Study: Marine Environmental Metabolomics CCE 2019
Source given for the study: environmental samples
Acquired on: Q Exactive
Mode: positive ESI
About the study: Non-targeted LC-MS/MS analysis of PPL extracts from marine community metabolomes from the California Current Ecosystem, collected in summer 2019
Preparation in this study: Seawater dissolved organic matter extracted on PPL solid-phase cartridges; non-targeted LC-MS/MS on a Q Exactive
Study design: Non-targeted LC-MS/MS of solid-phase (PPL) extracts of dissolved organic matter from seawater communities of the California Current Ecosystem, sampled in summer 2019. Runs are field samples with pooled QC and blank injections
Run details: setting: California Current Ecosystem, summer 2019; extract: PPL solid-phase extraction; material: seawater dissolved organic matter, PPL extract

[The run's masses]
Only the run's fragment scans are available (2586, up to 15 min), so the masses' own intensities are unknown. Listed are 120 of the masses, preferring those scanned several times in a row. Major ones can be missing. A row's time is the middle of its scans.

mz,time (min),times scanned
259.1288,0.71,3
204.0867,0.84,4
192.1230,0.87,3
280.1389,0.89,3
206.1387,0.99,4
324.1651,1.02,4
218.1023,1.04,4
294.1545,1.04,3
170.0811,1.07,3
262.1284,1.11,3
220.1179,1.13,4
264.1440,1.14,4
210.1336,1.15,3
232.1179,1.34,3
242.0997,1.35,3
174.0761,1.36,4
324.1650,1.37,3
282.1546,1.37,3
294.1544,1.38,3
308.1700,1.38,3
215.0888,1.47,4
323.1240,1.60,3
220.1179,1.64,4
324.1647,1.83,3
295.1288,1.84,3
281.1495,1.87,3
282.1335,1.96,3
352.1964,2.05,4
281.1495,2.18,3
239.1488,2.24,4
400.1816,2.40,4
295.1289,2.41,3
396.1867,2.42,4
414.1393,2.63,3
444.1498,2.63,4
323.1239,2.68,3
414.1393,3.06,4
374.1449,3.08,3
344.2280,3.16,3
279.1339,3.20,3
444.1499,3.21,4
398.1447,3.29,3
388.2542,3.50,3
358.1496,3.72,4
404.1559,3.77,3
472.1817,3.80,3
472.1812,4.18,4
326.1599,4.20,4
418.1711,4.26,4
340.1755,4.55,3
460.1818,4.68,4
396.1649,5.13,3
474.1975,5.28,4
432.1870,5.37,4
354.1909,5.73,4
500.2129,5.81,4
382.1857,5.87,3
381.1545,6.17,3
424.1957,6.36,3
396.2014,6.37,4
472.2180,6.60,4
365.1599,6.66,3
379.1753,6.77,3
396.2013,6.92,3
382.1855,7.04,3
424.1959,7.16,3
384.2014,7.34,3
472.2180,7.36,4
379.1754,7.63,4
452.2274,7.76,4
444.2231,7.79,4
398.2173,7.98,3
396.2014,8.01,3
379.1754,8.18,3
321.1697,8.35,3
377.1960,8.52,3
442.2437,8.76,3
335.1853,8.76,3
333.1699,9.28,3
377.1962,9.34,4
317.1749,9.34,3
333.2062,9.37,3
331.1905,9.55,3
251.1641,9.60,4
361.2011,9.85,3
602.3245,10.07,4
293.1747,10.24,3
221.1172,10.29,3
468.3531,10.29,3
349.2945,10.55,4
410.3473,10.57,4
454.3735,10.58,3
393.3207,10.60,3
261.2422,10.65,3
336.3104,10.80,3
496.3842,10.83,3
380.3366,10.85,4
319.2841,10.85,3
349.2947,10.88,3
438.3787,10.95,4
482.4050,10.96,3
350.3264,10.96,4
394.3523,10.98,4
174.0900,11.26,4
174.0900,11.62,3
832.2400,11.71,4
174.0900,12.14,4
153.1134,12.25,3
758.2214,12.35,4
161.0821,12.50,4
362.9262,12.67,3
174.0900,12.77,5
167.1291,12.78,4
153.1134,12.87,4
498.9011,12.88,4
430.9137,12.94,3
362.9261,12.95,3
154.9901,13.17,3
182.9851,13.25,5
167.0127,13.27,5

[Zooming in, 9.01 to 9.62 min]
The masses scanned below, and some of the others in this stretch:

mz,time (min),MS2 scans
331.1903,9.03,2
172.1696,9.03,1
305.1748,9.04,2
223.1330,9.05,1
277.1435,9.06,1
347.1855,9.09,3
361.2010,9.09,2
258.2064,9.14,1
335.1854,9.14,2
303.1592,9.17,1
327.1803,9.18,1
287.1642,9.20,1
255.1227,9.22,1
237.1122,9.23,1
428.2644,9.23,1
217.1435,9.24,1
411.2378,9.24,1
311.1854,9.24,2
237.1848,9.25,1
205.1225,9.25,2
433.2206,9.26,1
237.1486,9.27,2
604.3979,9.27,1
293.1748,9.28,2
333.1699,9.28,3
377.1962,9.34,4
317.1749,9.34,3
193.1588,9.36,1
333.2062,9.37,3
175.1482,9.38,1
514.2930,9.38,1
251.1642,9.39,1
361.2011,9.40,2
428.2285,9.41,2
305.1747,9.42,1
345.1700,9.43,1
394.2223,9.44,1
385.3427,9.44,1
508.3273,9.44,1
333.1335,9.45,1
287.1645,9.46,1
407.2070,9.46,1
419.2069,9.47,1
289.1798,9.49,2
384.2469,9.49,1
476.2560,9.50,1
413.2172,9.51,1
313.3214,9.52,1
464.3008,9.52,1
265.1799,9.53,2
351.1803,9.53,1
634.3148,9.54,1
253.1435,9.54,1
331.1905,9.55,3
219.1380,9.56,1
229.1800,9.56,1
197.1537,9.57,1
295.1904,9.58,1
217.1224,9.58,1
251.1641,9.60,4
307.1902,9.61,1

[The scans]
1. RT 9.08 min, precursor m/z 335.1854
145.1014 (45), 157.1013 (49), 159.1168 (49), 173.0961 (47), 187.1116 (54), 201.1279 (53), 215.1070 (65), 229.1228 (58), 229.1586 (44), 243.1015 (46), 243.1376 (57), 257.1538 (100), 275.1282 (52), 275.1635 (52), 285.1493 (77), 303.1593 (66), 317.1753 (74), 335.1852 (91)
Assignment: The ion is C19H27O5+.
Peaks:
  m/z 145.1014 C11H13+
  m/z 157.1013 C12H13+
  m/z 159.1168 C12H15+
  m/z 173.0961 C12H13O+
  m/z 187.1116 C13H15O+
  m/z 201.1279 C14H17O+
  m/z 215.1070 C14H15O2+
  m/z 229.1228 C15H17O2+
  m/z 229.1586 C16H21O+
  m/z 243.1376 C16H19O2+
  m/z 257.1538 C17H21O2+
  m/z 275.1282 C16H19O4+
  m/z 285.1493 C18H21O3+
  m/z 303.1593 C18H23O4+
  m/z 317.1753 C19H25O4+
  m/z 335.1852 C19H27O5+ precursor

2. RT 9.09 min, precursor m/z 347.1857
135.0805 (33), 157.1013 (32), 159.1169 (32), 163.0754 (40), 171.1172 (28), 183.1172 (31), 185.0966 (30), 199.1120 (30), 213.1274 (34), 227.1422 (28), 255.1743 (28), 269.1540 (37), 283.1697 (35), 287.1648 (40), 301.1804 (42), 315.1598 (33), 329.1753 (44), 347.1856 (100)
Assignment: The ion is C20H27O5+.
Peaks:
  m/z 135.0805 C9H11O+
  m/z 157.1013 C12H13+
  m/z 159.1169 C12H15+
  m/z 163.0754 C10H11O2+
  m/z 171.1172 C13H15+
  m/z 183.1172 C14H15+
  m/z 185.0966 C13H13O+
  m/z 199.1120 C14H15O+
  m/z 213.1274 C15H17O+
  m/z 255.1743 C18H23O+
  m/z 269.1540 C18H21O2+
  m/z 283.1697 C19H23O2+
  m/z 287.1648 C18H23O3+
  m/z 301.1804 C19H25O3+
  m/z 315.1598 C19H23O4+
  m/z 329.1753 C20H25O4+
  m/z 347.1856 C20H27O5+ precursor

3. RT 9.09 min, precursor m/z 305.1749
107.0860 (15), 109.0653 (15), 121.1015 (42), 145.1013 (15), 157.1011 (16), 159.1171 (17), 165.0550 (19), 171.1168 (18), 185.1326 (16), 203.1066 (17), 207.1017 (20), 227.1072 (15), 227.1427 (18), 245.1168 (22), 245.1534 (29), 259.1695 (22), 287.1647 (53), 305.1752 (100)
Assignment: The ion is C18H25O4+.
Peaks:
  m/z 107.0860 C8H11+
  m/z 109.0653 C7H9O+
  m/z 121.1015 C9H13+
  m/z 145.1013 C11H13+
  m/z 157.1011 C12H13+
  m/z 159.1171 C12H15+
  m/z 165.0550 C9H9O3+
  m/z 171.1168 C13H15+
  m/z 185.1326 C14H17+
  m/z 203.1066 C13H15O2+
  m/z 207.1017 C12H15O3+
  m/z 227.1072 C15H15O2+
  m/z 227.1427 C16H19O+
  m/z 245.1534 C16H21O2+
  m/z 259.1695 C17H23O2+
  m/z 287.1647 C18H23O3+
  m/z 305.1752 C18H25O4+ precursor

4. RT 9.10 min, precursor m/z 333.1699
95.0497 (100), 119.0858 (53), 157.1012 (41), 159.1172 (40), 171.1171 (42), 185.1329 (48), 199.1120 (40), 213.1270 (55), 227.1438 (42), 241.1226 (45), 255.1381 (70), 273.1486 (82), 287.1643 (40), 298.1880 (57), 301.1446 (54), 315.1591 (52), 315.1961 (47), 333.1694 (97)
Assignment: The ion is C19H25O5+.
Peaks:
  m/z 95.0497 C6H7O+
  m/z 119.0858 C9H11+
  m/z 157.1012 C12H13+
  m/z 159.1172 C12H15+
  m/z 171.1171 C13H15+
  m/z 185.1329 C14H17+
  m/z 199.1120 C14H15O+
  m/z 213.1270 C15H17O+
  m/z 227.1438 C16H19O+
  m/z 241.1226 C16H17O2+
  m/z 255.1381 C17H19O2+
  m/z 273.1486 C17H21O3+
  m/z 287.1643 C18H23O3+
  m/z 301.1446 C18H21O4+
  m/z 315.1591 C19H23O4+
  m/z 333.1694 C19H25O5+ precursor

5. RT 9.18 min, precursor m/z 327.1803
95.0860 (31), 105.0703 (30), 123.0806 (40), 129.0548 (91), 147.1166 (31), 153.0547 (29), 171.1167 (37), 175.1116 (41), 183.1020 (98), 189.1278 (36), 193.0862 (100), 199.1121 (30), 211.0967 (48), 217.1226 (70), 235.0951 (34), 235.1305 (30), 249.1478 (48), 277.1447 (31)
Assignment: Precursor loses C6H12O6 to 147.1166. Candidate ion formulas, none certain: C17H27O6+ 0.53. Top candidate: [M+H]+ of C17H26O6. If C17H27O6+: fragment formulas: 277.1447 C16H21O4+, 217.1226 C14H17O2+, 211.0967 C11H15O4+, 199.1121 C14H15O+, 193.0862 C11H13O3+, 189.1278 C13H17O+, 183.1020 C10H15O3+, 175.1116 C12H15O+, 171.1167 C13H15+, 153.0547 C8H9O3+, 147.1166 C11H15+, 129.0548 C6H9O3+, 123.0806 C8H11O+, 105.0703 C8H9+, 95.0860 C7H11+.

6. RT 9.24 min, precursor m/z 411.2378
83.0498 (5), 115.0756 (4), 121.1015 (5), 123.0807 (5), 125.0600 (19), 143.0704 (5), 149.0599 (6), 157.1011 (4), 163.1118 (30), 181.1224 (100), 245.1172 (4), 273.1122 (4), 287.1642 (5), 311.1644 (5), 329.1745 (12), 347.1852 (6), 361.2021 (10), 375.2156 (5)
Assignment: Likely formula C22H34O7 ([M+H]+, ion C22H35O7+).
Peaks:
  m/z 83.0498 C5H7O+
  m/z 115.0756 C6H11O2+
  m/z 121.1015 C9H13+
  m/z 123.0807 C8H11O+
  m/z 125.0600 C7H9O2+
  m/z 143.0704 C7H11O3+
  m/z 149.0599 C9H9O2+
  m/z 157.1011 C12H13+
  m/z 163.1118 C11H15O+
  m/z 181.1224 C11H17O2+
  m/z 311.1644 C20H23O3+
  m/z 329.1745 C20H25O4+
  m/z 347.1852 C20H27O5+
  m/z 361.2021 C21H29O5+

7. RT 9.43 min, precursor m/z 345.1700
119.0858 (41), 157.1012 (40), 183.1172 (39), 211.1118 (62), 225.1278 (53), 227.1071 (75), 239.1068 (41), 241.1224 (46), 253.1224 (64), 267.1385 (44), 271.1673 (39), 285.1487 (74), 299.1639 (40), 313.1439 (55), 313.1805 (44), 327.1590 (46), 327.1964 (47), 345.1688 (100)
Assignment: The ion is C20H25O5+.
Peaks:
  m/z 119.0858 C9H11+
  m/z 157.1012 C12H13+
  m/z 183.1172 C14H15+
  m/z 211.1118 C15H15O+
  m/z 225.1278 C16H17O+
  m/z 227.1071 C15H15O2+
  m/z 239.1068 C16H15O2+
  m/z 241.1224 C16H17O2+
  m/z 253.1224 C17H17O2+
  m/z 267.1385 C18H19O2+
  m/z 285.1487 C18H21O3+
  m/z 299.1639 C19H23O3+
  m/z 313.1439 C19H21O4+
  m/z 327.1590 C20H23O4+
  m/z 345.1688 C20H25O5+ precursor

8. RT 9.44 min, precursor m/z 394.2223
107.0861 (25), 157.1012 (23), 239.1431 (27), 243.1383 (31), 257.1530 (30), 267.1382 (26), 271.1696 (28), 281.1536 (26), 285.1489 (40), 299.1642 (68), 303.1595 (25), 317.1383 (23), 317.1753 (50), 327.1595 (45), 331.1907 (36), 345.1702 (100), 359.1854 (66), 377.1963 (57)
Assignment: Likely formula C21H28O6 ([M+NH4]+, ion C21H32NO6+).
Peaks:
  m/z 107.0861 C8H11+
  m/z 157.1012 C12H13+
  m/z 243.1383 C16H19O2+
  m/z 267.1382 C18H19O2+
  m/z 271.1696 C18H23O2+
  m/z 281.1536 C19H21O2+
  m/z 285.1489 C18H21O3+
  m/z 299.1642 C19H23O3+
  m/z 303.1595 C18H23O4+
  m/z 317.1383 C18H21O5+
  m/z 317.1753 C19H25O4+
  m/z 327.1595 C20H23O4+
  m/z 331.1907 C20H27O4+
  m/z 345.1702 C20H25O5+
  m/z 359.1854 C21H27O5+
  m/z 377.1963 C21H29O6+

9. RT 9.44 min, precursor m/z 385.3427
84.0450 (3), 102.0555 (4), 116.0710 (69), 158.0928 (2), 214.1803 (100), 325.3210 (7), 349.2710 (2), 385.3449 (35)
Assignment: Likely formula C22H44N2O3 ([M+H]+, ion C22H45N2O3+). Class: Organonitrogen compounds.
Peaks:
  m/z 116.0710 C5H10NO2+
  m/z 214.1803 C12H24NO2+
  m/z 385.3449 C22H45N2O3+ precursor

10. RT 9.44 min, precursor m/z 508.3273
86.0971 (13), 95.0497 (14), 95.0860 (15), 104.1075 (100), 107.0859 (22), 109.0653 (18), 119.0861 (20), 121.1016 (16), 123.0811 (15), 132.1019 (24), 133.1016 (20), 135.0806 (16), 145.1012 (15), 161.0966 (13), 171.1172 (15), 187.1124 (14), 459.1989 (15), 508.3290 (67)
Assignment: The ion is C28H46NO7+.
Peaks:
  m/z 86.0971 C5H12N+
  m/z 95.0497 C6H7O+
  m/z 95.0860 C7H11+
  m/z 104.1075 C5H14NO+
  m/z 107.0859 C8H11+
  m/z 109.0653 C7H9O+
  m/z 119.0861 C9H11+
  m/z 121.1016 C9H13+
  m/z 123.0811 C8H11O+
  m/z 132.1019 C6H14NO2+
  m/z 133.1016 C10H13+
  m/z 135.0806 C9H11O+
  m/z 145.1012 C11H13+
  m/z 161.0966 C11H13O+
  m/z 171.1172 C13H15+
  m/z 187.1124 C13H15O+
  m/z 508.3290 C28H46NO7+ precursor

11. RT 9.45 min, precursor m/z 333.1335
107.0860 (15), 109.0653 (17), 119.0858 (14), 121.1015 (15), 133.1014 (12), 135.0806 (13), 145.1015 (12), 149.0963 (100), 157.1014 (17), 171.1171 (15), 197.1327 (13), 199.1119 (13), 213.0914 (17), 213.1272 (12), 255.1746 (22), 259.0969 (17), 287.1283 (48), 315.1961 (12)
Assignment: The ion is C18H21O6+.
Peaks:
  m/z 107.0860 C8H11+
  m/z 109.0653 C7H9O+
  m/z 119.0858 C9H11+
  m/z 121.1015 C9H13+
  m/z 133.1014 C10H13+
  m/z 135.0806 C9H11O+
  m/z 145.1015 C11H13+
  m/z 149.0963 C10H13O+
  m/z 157.1014 C12H13+
  m/z 171.1171 C13H15+
  m/z 197.1327 C15H17+
  m/z 199.1119 C14H15O+
  m/z 213.0914 C14H13O2+
  m/z 213.1272 C15H17O+
  m/z 259.0969 C15H15O4+
  m/z 287.1283 C17H19O4+

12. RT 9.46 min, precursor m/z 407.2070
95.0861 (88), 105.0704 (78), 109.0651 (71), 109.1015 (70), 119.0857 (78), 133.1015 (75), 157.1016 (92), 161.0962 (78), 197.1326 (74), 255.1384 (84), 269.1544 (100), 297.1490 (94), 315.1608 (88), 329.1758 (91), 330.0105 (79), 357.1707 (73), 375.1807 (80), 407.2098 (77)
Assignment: Likely formula C22H30O7 ([M+H]+, ion C22H31O7+).
Peaks:
  m/z 95.0861 C7H11+
  m/z 105.0704 C8H9+
  m/z 109.0651 C7H9O+
  m/z 109.1015 C8H13+
  m/z 119.0857 C9H11+
  m/z 133.1015 C10H13+
  m/z 157.1016 C12H13+
  m/z 161.0962 C11H13O+
  m/z 197.1326 C15H17+
  m/z 255.1384 C17H19O2+
  m/z 269.1544 C18H21O2+
  m/z 297.1490 C19H21O3+
  m/z 315.1608 C19H23O4+
  m/z 329.1758 C20H25O4+
  m/z 357.1707 C21H25O5+
  m/z 375.1807 C21H27O6+
  m/z 407.2098 C22H31O7+ precursor

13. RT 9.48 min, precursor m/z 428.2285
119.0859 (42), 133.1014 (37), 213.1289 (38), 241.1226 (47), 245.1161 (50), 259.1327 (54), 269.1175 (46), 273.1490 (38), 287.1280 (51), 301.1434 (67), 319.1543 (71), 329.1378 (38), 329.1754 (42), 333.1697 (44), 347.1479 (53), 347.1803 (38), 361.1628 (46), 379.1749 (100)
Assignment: Likely formula C21H30O8 ([M+NH4]+, ion C21H34NO8+).
Peaks:
  m/z 119.0859 C9H11+
  m/z 133.1014 C10H13+
  m/z 213.1289 C15H17O+
  m/z 301.1434 C18H21O4+
  m/z 319.1543 C18H23O5+
  m/z 329.1754 C20H25O4+
  m/z 333.1697 C19H25O5+
  m/z 379.1749 C20H27O7+

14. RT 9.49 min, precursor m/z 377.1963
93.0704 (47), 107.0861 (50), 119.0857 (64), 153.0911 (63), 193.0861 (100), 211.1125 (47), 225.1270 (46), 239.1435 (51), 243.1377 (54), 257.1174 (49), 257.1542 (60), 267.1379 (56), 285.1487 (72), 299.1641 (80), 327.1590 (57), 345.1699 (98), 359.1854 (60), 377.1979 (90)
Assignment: The ion is C21H29O6+.
Peaks:
  m/z 93.0704 C7H9+
  m/z 107.0861 C8H11+
  m/z 119.0857 C9H11+
  m/z 153.0911 C9H13O2+
  m/z 193.0861 C11H13O3+
  m/z 211.1125 C15H15O+
  m/z 225.1270 C16H17O+
  m/z 239.1435 C17H19O+
  m/z 243.1377 C16H19O2+
  m/z 257.1174 C16H17O3+
  m/z 257.1542 C17H21O2+
  m/z 267.1379 C18H19O2+
  m/z 285.1487 C18H21O3+
  m/z 299.1641 C19H23O3+
  m/z 327.1590 C20H23O4+
  m/z 345.1699 C20H25O5+
  m/z 359.1854 C21H27O5+
  m/z 377.1979 C21H29O6+ precursor

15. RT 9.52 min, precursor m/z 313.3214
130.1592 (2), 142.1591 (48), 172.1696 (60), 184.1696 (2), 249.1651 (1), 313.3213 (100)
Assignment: Likely formula C19H40N2O ([M+H]+, ion C19H41N2O+). Class: Carboxylic acids and derivatives.
Chance of each structure for C19H40N2O [M+H]+:
  10% CCCCCCCCNCCC(=O)NCCCCCCCC (in silico)
  90% none of these
Peaks:
  m/z 142.1591 C9H20N+
  m/z 172.1696 C10H22NO+
  m/z 313.3213 C19H41N2O+ precursor

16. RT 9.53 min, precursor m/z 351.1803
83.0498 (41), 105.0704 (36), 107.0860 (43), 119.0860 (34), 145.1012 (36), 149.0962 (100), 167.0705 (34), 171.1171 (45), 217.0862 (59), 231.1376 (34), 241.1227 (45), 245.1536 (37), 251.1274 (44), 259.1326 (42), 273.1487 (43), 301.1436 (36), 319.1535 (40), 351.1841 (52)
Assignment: The ion is C19H27O6+.
Peaks:
  m/z 83.0498 C5H7O+
  m/z 105.0704 C8H9+
  m/z 107.0860 C8H11+
  m/z 119.0860 C9H11+
  m/z 145.1012 C11H13+
  m/z 149.0962 C10H13O+
  m/z 167.0705 C9H11O3+
  m/z 171.1171 C13H15+
  m/z 217.0862 C13H13O3+
  m/z 231.1376 C15H19O2+
  m/z 241.1227 C16H17O2+
  m/z 245.1536 C16H21O2+
  m/z 259.1326 C16H19O3+
  m/z 273.1487 C17H21O3+
  m/z 301.1436 C18H21O4+
  m/z 351.1841 C19H27O6+ precursor

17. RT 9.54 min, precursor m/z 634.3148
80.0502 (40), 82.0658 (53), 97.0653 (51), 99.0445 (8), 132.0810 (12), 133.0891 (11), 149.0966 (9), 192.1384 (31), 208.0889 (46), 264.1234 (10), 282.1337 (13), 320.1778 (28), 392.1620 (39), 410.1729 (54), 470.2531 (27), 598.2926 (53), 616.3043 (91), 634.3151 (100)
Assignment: Level 4: C33H48NO9P | [M+H]+.
Peaks:
  m/z 80.0502 C5H6N+
  m/z 82.0658 C5H8N+
  m/z 97.0653 C6H9O+
  m/z 99.0445 C5H7O2+
  m/z 132.0810 C9H10N+
  m/z 133.0891 C9H11N+•
  m/z 149.0966 C10H13O+
  m/z 192.1384 C12H18NO+
  m/z 264.1234 C14H18NO4+
  m/z 282.1337 C14H20NO5+
  m/z 392.1620 C20H27NO5P+
  m/z 410.1729 C20H29NO6P+
  m/z 470.2531 C20H41NO9P+
  m/z 598.2926 C33H45NO7P+
  m/z 616.3043 C33H47NO8P+
  m/z 634.3151 C33H49NO9P+ precursor

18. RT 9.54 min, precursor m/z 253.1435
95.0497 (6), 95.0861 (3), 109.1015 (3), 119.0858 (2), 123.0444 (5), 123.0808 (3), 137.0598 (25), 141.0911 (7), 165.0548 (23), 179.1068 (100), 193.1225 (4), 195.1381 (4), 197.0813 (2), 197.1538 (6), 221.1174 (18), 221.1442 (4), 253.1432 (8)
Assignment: Likely formula C14H20O4 ([M+H]+, ion C14H21O4+).
Peaks:
  m/z 95.0497 C6H7O+
  m/z 123.0444 C7H7O2+
  m/z 137.0598 C8H9O2+
  m/z 141.0911 C8H13O2+
  m/z 165.0548 C9H9O3+
  m/z 179.1068 C11H15O2+
  m/z 193.1225 C12H17O2+
  m/z 197.1538 C12H21O2+
  m/z 221.1174 C13H17O3+
  m/z 253.1432 C14H21O4+ precursor

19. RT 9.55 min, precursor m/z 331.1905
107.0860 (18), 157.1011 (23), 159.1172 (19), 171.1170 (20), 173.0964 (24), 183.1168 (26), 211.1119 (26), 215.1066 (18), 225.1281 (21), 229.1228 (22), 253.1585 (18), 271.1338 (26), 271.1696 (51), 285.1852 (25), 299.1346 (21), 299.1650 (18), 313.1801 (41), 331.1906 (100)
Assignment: The ion is C20H27O4+.
Peaks:
  m/z 107.0860 C8H11+
  m/z 157.1011 C12H13+
  m/z 159.1172 C12H15+
  m/z 171.1170 C13H15+
  m/z 173.0964 C12H13O+
  m/z 183.1168 C14H15+
  m/z 211.1119 C15H15O+
  m/z 215.1066 C14H15O2+
  m/z 225.1281 C16H17O+
  m/z 229.1228 C15H17O2+
  m/z 253.1585 C18H21O+
  m/z 271.1338 C17H19O3+
  m/z 271.1696 C18H23O2+
  m/z 285.1852 C19H25O2+
  m/z 299.1650 C19H23O3+
  m/z 313.1801 C20H25O3+
  m/z 331.1906 C20H27O4+ precursor

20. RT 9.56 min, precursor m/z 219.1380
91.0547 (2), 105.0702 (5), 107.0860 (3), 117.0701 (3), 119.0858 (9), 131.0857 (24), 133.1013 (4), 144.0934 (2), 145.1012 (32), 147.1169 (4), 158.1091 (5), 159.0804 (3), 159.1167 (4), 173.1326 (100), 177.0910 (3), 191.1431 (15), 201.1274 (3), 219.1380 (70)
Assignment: The ion is C14H19O2+.
Peaks:
  m/z 105.0702 C8H9+
  m/z 119.0858 C9H11+
  m/z 131.0857 C10H11+
  m/z 133.1013 C10H13+
  m/z 145.1012 C11H13+
  m/z 159.1167 C12H15+
  m/z 173.1326 C13H17+
  m/z 191.1431 C13H19O+
  m/z 219.1380 C14H19O2+ precursor

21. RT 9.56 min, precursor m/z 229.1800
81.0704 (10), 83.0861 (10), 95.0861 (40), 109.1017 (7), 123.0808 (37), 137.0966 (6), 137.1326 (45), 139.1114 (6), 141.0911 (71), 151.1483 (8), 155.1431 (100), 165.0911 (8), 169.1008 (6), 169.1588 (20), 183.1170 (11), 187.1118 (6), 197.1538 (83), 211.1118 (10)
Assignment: Likely formula C13H24O3 ([M+H]+, ion C13H25O3+).
Peaks:
  m/z 81.0704 C6H9+
  m/z 83.0861 C6H11+
  m/z 95.0861 C7H11+
  m/z 109.1017 C8H13+
  m/z 123.0808 C8H11O+
  m/z 137.1326 C10H17+
  m/z 139.1114 C9H15O+
  m/z 141.0911 C8H13O2+
  m/z 151.1483 C11H19+
  m/z 155.1431 C10H19O+
  m/z 169.1588 C11H21O+
  m/z 197.1538 C12H21O2+

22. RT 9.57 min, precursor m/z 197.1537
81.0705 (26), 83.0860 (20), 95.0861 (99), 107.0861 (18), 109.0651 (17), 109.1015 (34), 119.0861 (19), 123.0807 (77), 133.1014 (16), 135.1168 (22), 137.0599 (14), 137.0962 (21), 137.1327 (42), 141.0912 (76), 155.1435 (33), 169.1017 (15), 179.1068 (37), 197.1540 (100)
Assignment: The ion is C12H21O2+.
Peaks:
  m/z 81.0705 C6H9+
  m/z 83.0860 C6H11+
  m/z 95.0861 C7H11+
  m/z 107.0861 C8H11+
  m/z 109.0651 C7H9O+
  m/z 109.1015 C8H13+
  m/z 119.0861 C9H11+
  m/z 123.0807 C8H11O+
  m/z 133.1014 C10H13+
  m/z 135.1168 C10H15+
  m/z 137.0962 C9H13O+
  m/z 137.1327 C10H17+
  m/z 141.0912 C8H13O2+
  m/z 155.1435 C10H19O+
  m/z 197.1540 C12H21O2+ precursor

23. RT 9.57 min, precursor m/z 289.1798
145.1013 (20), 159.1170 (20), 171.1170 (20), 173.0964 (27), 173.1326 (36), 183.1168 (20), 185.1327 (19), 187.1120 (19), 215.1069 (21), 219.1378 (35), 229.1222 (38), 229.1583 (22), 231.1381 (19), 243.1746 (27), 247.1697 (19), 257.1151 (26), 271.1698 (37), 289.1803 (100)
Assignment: The ion is C18H25O3+.
Peaks:
  m/z 145.1013 C11H13+
  m/z 159.1170 C12H15+
  m/z 171.1170 C13H15+
  m/z 173.0964 C12H13O+
  m/z 173.1326 C13H17+
  m/z 183.1168 C14H15+
  m/z 185.1327 C14H17+
  m/z 187.1120 C13H15O+
  m/z 215.1069 C14H15O2+
  m/z 219.1378 C14H19O2+
  m/z 229.1222 C15H17O2+
  m/z 229.1583 C16H21O+
  m/z 231.1381 C15H19O2+
  m/z 243.1746 C17H23O+
  m/z 247.1697 C16H23O2+
  m/z 271.1698 C18H23O2+
  m/z 289.1803 C18H25O3+ precursor

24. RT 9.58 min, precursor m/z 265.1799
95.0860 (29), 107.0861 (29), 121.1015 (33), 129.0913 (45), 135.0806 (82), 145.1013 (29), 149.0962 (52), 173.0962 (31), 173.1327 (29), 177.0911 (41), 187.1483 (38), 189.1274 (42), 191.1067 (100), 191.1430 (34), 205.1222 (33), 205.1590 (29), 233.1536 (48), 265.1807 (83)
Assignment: The ion is C16H25O3+.
Peaks:
  m/z 95.0860 C7H11+
  m/z 107.0861 C8H11+
  m/z 121.1015 C9H13+
  m/z 129.0913 C7H13O2+
  m/z 135.0806 C9H11O+
  m/z 145.1013 C11H13+
  m/z 149.0962 C10H13O+
  m/z 173.1327 C13H17+
  m/z 177.0911 C11H13O2+
  m/z 187.1483 C14H19+
  m/z 189.1274 C13H17O+
  m/z 191.1067 C12H15O2+
  m/z 191.1430 C13H19O+
  m/z 205.1222 C13H17O2+
  m/z 205.1590 C14H21O+
  m/z 233.1536 C15H21O2+
  m/z 265.1807 C16H25O3+ precursor

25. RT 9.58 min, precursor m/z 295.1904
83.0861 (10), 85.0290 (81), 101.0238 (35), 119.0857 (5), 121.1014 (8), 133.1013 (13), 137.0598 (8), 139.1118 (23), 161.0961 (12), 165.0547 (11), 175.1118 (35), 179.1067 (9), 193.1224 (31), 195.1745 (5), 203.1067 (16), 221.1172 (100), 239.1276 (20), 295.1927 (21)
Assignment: Likely formula C17H26O4 ([M+H]+, ion C17H27O4+).
Peaks:
  m/z 83.0861 C6H11+
  m/z 85.0290 C4H5O2+
  m/z 101.0238 C4H5O3+
  m/z 119.0857 C9H11+
  m/z 121.1014 C9H13+
  m/z 133.1013 C10H13+
  m/z 137.0598 C8H9O2+
  m/z 139.1118 C9H15O+
  m/z 161.0961 C11H13O+
  m/z 165.0547 C9H9O3+
  m/z 175.1118 C12H15O+
  m/z 179.1067 C11H15O2+
  m/z 193.1224 C12H17O2+
  m/z 195.1745 C13H23O+
  m/z 221.1172 C13H17O3+
  m/z 239.1276 C13H19O4+
  m/z 295.1927 C17H27O4+ precursor

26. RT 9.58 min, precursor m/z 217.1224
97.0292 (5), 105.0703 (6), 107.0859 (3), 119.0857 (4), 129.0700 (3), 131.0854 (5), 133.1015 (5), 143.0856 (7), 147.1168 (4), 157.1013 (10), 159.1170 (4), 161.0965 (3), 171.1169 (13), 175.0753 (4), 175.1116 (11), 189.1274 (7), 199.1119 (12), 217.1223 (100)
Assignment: The ion is C14H17O2+.
Peaks:
  m/z 97.0292 C5H5O2+
  m/z 105.0703 C8H9+
  m/z 107.0859 C8H11+
  m/z 119.0857 C9H11+
  m/z 129.0700 C10H9+
  m/z 131.0854 C10H11+
  m/z 133.1015 C10H13+
  m/z 143.0856 C11H11+
  m/z 147.1168 C11H15+
  m/z 157.1013 C12H13+
  m/z 159.1170 C12H15+
  m/z 161.0965 C11H13O+
  m/z 171.1169 C13H15+
  m/z 175.0753 C11H11O2+
  m/z 175.1116 C12H15O+
  m/z 189.1274 C13H17O+
  m/z 199.1119 C14H15O+
  m/z 217.1223 C14H17O2+ precursor

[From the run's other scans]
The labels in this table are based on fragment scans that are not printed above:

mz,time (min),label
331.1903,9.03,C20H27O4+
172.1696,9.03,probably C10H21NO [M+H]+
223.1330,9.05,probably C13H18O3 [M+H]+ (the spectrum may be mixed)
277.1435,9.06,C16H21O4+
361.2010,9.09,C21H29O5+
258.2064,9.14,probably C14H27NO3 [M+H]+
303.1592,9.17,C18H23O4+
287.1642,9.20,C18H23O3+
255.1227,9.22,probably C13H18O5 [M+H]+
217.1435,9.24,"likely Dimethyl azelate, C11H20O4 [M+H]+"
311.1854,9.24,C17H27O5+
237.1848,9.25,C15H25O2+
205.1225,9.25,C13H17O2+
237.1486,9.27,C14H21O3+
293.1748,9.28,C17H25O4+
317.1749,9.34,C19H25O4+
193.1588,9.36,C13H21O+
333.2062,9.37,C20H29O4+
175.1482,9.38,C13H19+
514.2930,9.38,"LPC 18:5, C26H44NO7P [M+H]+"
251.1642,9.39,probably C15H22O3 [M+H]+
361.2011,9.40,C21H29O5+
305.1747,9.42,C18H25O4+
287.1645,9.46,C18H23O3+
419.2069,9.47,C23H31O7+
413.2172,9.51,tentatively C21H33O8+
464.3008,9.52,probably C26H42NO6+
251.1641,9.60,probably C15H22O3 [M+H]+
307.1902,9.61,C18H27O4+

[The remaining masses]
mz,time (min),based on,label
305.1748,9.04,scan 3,C18H25O4+
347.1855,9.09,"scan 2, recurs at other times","C20H27O5+ (perhaps background, or a peak's tail)"
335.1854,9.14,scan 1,C19H27O5+
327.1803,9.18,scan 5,unknown
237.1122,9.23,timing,probably [M+H-H2O]+ of the molecule that gives 255.1227 (C13H18O5)
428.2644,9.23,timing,probably [M+NH4]+ of the molecule that gives 411.2378 (C22H34O7)
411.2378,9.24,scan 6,probably C22H34O7 [M+H]+
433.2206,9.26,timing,probably [M+Na]+ of the molecule that gives 411.2378 (C22H34O7)
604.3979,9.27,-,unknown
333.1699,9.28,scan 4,C19H25O5+
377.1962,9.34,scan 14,C21H29O6+
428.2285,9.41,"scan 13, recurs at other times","probably C21H30O8 [M+NH4]+ (perhaps background, or a peak's tail)"
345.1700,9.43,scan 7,C20H25O5+
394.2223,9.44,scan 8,probably C21H28O6 [M+NH4]+
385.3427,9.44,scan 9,probably C22H44N2O3 [M+H]+
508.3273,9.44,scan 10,C28H46NO7+
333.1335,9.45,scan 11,C18H21O6+
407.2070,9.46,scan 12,probably C22H30O7 [M+H]+
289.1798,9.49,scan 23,C18H25O3+
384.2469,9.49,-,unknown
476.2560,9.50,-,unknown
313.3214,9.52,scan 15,probably C19H40N2O [M+H]+
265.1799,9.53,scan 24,C16H25O3+
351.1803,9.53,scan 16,C19H27O6+
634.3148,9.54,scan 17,probably C33H48NO9P [M+H]+
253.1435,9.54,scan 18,probably C14H20O4 [M+H]+
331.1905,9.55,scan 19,C20H27O4+
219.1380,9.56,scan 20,C14H19O2+
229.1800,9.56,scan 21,probably C13H24O3 [M+H]+
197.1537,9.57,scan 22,C12H21O2+
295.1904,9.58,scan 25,probably C17H26O4 [M+H]+
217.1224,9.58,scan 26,C14H17O2+

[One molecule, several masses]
- At 9.22 min, 2 masses probably come from one molecule, C13H18O5: 255.1227 [M+H]+ and 237.1122 [M+H-H2O]+.
- At 9.24 min, 3 masses probably come from one molecule, C22H34O7: 411.2378 [M+H]+, 433.2206 [M+Na]+ and 428.2644 [M+NH4]+.